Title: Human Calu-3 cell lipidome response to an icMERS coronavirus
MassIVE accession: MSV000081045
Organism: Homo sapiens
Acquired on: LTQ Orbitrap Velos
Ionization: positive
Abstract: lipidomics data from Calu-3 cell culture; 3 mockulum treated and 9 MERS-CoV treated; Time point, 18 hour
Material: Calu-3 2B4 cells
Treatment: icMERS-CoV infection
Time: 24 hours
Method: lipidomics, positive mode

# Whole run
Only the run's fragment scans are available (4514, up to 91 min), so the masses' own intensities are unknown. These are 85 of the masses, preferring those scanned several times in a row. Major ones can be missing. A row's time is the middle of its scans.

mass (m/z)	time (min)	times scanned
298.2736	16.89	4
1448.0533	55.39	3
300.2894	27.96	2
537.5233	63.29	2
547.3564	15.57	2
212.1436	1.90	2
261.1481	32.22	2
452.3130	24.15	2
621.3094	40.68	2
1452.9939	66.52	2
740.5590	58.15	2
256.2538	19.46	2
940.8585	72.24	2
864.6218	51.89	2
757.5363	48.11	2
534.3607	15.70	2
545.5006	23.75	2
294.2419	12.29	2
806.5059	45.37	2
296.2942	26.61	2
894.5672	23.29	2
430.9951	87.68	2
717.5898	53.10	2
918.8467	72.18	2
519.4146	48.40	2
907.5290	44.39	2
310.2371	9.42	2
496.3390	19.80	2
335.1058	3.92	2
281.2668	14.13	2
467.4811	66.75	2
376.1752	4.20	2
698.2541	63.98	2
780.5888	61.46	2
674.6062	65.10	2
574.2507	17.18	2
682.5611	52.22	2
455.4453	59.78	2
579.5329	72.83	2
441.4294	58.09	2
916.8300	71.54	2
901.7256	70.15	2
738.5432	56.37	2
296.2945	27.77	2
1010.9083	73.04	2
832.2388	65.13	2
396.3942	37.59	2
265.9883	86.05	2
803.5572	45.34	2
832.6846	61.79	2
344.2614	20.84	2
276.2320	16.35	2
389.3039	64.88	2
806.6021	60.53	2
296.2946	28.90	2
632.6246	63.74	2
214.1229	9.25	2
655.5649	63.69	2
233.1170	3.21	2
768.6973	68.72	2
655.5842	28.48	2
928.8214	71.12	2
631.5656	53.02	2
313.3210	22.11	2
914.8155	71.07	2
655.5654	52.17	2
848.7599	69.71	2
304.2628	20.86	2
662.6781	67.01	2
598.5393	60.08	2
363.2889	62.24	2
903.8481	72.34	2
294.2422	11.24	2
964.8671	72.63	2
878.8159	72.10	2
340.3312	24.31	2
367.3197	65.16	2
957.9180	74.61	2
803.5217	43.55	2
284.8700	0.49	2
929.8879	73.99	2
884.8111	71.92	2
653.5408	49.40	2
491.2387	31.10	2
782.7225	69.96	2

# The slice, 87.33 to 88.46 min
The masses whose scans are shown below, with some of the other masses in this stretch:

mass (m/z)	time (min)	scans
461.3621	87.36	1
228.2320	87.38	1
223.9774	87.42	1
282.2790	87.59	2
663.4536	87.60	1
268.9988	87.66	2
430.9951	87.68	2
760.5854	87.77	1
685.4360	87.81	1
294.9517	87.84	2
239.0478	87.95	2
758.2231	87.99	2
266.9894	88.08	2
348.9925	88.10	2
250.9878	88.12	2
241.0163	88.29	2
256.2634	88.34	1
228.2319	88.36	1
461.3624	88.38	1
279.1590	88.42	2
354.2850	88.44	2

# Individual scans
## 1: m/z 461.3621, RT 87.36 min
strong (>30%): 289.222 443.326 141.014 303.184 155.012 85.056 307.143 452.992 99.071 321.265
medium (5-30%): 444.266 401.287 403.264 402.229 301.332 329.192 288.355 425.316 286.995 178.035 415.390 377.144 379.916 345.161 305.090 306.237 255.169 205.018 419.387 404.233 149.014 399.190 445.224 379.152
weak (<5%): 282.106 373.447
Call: Ion formula probably C29H49O4+. This scan alone may not settle the call. Much of the strong signal is not assigned to this ion.

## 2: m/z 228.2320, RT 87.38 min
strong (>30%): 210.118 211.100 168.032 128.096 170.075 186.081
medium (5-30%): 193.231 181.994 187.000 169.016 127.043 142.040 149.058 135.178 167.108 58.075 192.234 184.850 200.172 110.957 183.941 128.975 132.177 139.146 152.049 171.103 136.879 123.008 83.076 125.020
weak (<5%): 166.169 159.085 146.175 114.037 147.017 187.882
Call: Ion formula probably C14H30NO+.

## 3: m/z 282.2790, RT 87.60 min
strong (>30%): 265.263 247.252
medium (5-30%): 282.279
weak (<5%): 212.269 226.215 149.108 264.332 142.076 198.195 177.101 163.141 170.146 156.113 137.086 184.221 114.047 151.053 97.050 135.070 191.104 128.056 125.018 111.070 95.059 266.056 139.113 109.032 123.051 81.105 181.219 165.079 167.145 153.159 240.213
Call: The ion is C18H36NO+. This scan alone may not settle the call. Much of the strong signal is not assigned to this ion.

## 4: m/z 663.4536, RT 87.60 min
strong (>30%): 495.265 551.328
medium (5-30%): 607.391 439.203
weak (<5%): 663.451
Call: Tentatively Tris(2,4-di-tert-butylphenyl)phosphate, CC(C)(C)c1ccc(OP(=O)(Oc2ccc(C(C)(C)C)cc2C(C)(C)C)Oc2ccc(C(C)(C)C)cc2C(C)(C)C)c(C(C)(C)C)c1 (C42H63O4P, [M+H]+). Likely class: Organic phosphoric acids and derivatives.
Peaks:
- m/z 663.451 C42H64O4P+ (precursor)
- m/z 607.391 C38H56O4P+ (loss of C4H8)
- m/z 551.328 C34H48O4P+
- m/z 495.265 C30H40O4P+
- m/z 439.203 C26H32O4P+
Ranked candidates for C42H63O4P [M+H]+:
- Tris(2,4-di-tert-butylphenyl)phosphate, CC(C)(C)c1ccc(OP(=O)(Oc2ccc(C(C)(C)C)cc2C(C)(C)C)Oc2ccc(C(C)(C)C)cc2C(C)(C)C)c(C(C)(C)C)c1 (54%)
- tris(3,5-ditert-butylphenyl) phosphate, CC(C)(C)c1cc(OP(=O)(Oc2cc(C(C)(C)C)cc(C(C)(C)C)c2)Oc2cc(C(C)(C)C)cc(C(C)(C)C)c2)cc(C(C)(C)C)c1 (4%)
- none of these (42%)

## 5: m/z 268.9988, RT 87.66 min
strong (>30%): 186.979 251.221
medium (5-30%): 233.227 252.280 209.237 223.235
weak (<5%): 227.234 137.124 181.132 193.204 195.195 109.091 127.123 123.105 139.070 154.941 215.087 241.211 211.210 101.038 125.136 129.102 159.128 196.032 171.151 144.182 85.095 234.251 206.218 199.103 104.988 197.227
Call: Probably not a sample metabolite as such: salt cluster ion, C6H9O6Na4+. This scan alone may not settle the call.

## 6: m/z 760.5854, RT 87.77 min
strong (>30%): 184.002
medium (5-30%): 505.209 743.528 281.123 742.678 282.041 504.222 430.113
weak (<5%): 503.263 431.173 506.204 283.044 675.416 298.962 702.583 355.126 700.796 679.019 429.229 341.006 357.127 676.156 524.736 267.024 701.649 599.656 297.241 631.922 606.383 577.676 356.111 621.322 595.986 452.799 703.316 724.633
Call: Ion formula probably C42H83NO8P+.

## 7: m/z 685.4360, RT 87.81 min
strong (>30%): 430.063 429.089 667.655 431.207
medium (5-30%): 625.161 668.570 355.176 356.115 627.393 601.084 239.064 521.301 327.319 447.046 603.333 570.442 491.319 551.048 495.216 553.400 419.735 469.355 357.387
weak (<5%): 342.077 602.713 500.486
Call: The ion is C42H63NaO4P+. This ion alone may not settle the call.

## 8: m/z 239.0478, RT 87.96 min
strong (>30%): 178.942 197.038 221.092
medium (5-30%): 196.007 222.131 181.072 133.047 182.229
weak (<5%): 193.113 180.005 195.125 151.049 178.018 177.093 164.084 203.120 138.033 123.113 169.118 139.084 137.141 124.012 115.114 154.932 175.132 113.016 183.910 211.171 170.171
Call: Reads as inorganic or metal-containing ion. This scan alone may not settle the call.

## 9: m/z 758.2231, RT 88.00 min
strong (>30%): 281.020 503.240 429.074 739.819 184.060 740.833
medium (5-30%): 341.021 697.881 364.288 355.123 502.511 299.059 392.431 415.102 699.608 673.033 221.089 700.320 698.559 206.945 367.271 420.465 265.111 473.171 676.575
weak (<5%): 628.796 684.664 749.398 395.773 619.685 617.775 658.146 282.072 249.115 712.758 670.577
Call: Reads as siloxane background ion. This scan alone may not settle the call.

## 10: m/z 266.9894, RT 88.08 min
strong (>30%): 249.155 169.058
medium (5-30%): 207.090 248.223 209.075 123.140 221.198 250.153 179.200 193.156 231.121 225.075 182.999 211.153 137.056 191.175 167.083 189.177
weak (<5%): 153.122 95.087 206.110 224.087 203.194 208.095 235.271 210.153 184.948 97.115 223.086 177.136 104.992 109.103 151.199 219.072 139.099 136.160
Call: Reads as inorganic or metal-containing ion. This scan alone may not settle the call.

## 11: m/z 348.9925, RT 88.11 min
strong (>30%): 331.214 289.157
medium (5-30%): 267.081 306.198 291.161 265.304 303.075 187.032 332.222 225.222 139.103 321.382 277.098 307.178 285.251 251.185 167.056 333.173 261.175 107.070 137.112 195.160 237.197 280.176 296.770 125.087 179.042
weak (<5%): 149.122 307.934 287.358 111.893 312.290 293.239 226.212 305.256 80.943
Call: Small ions: 107.070 C4H11O3+. No confident formula. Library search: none.

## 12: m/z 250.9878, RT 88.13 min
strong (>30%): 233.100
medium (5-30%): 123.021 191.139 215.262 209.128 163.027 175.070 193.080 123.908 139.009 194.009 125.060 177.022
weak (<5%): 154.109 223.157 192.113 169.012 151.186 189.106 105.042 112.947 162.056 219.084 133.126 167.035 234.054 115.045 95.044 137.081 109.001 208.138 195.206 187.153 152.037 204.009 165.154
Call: Reads as inorganic or metal-containing ion. This scan alone may not settle the call.

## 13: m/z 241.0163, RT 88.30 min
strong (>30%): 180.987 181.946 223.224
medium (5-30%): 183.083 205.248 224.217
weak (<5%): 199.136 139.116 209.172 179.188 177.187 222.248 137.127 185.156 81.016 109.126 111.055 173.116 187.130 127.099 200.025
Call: Reads as inorganic or metal-containing ion. This scan alone may not settle the call.

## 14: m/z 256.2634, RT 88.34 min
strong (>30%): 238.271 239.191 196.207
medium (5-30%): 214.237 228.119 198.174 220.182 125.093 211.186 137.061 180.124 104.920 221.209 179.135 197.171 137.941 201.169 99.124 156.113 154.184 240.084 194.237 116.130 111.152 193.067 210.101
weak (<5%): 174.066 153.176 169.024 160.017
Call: Ion formula probably C16H34NO+.

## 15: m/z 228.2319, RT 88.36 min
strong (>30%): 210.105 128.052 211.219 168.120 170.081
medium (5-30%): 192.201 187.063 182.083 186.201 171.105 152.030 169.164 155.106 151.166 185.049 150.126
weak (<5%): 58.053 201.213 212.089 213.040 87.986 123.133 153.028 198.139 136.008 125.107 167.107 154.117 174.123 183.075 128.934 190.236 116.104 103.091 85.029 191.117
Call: Ion formula probably C14H30NO+. This scan alone may not settle the call. Much of the strong signal is not assigned to this ion.

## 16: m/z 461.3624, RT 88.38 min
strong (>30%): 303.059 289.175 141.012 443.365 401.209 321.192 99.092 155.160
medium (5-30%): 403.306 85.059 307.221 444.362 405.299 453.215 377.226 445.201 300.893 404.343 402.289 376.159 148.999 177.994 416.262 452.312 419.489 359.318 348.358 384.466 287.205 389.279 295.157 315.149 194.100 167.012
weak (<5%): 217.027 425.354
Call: Ion formula probably C29H49O4+. This scan alone may not settle the call. Much of the strong signal is not assigned to this ion.

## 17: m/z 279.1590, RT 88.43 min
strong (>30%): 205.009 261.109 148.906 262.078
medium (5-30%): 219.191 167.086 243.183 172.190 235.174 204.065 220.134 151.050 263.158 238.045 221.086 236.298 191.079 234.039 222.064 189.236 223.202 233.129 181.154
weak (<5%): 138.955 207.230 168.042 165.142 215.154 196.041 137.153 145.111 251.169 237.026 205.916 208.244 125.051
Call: The ion is C16H23O4+. This scan alone may not settle the call. Much of the strong signal is not assigned to this ion.

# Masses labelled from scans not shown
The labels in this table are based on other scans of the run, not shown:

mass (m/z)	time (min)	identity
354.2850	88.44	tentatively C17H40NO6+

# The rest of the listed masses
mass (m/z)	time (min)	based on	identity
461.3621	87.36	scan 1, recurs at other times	tentatively C29H49O4+ (the spectrum may be mixed) (perhaps background, or a peak's tail)
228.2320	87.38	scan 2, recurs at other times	tentatively C14H30NO+ (perhaps background, or a peak's tail)
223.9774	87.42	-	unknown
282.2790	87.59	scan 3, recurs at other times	probably C18H36NO+ (the spectrum may be mixed) (perhaps background, or a peak's tail)
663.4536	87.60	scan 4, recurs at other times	tentatively Tris(2,4-di-tert-butylphenyl)phosphate, C42H63O4P [M+H]+, usually a lab contaminant (perhaps background, or a peak's tail)
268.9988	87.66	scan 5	probably a salt cluster ion
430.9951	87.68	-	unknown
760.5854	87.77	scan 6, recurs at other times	tentatively C42H83NO8P+ (perhaps background, or a peak's tail)
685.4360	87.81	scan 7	probably C42H63NaO4P+
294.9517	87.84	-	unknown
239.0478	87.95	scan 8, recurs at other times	probably an inorganic or metal-containing ion (perhaps background, or a peak's tail)
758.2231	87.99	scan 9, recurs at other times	probably a siloxane background ion (perhaps background, or a peak's tail)
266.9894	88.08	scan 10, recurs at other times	probably an inorganic or metal-containing ion (perhaps background, or a peak's tail)
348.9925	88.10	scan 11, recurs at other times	unknown (perhaps background, or a peak's tail)
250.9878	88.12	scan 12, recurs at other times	probably an inorganic or metal-containing ion (perhaps background, or a peak's tail)
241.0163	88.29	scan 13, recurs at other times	probably an inorganic or metal-containing ion (perhaps background, or a peak's tail)
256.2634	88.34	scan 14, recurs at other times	tentatively C16H34NO+ (perhaps background, or a peak's tail)
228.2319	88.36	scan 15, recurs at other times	tentatively C14H30NO+ (the spectrum may be mixed) (perhaps background, or a peak's tail)
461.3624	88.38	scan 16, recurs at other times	tentatively C29H49O4+ (the spectrum may be mixed) (perhaps background, or a peak's tail)
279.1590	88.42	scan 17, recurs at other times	probably C16H23O4+ (the spectrum may be mixed) (perhaps background, or a peak's tail)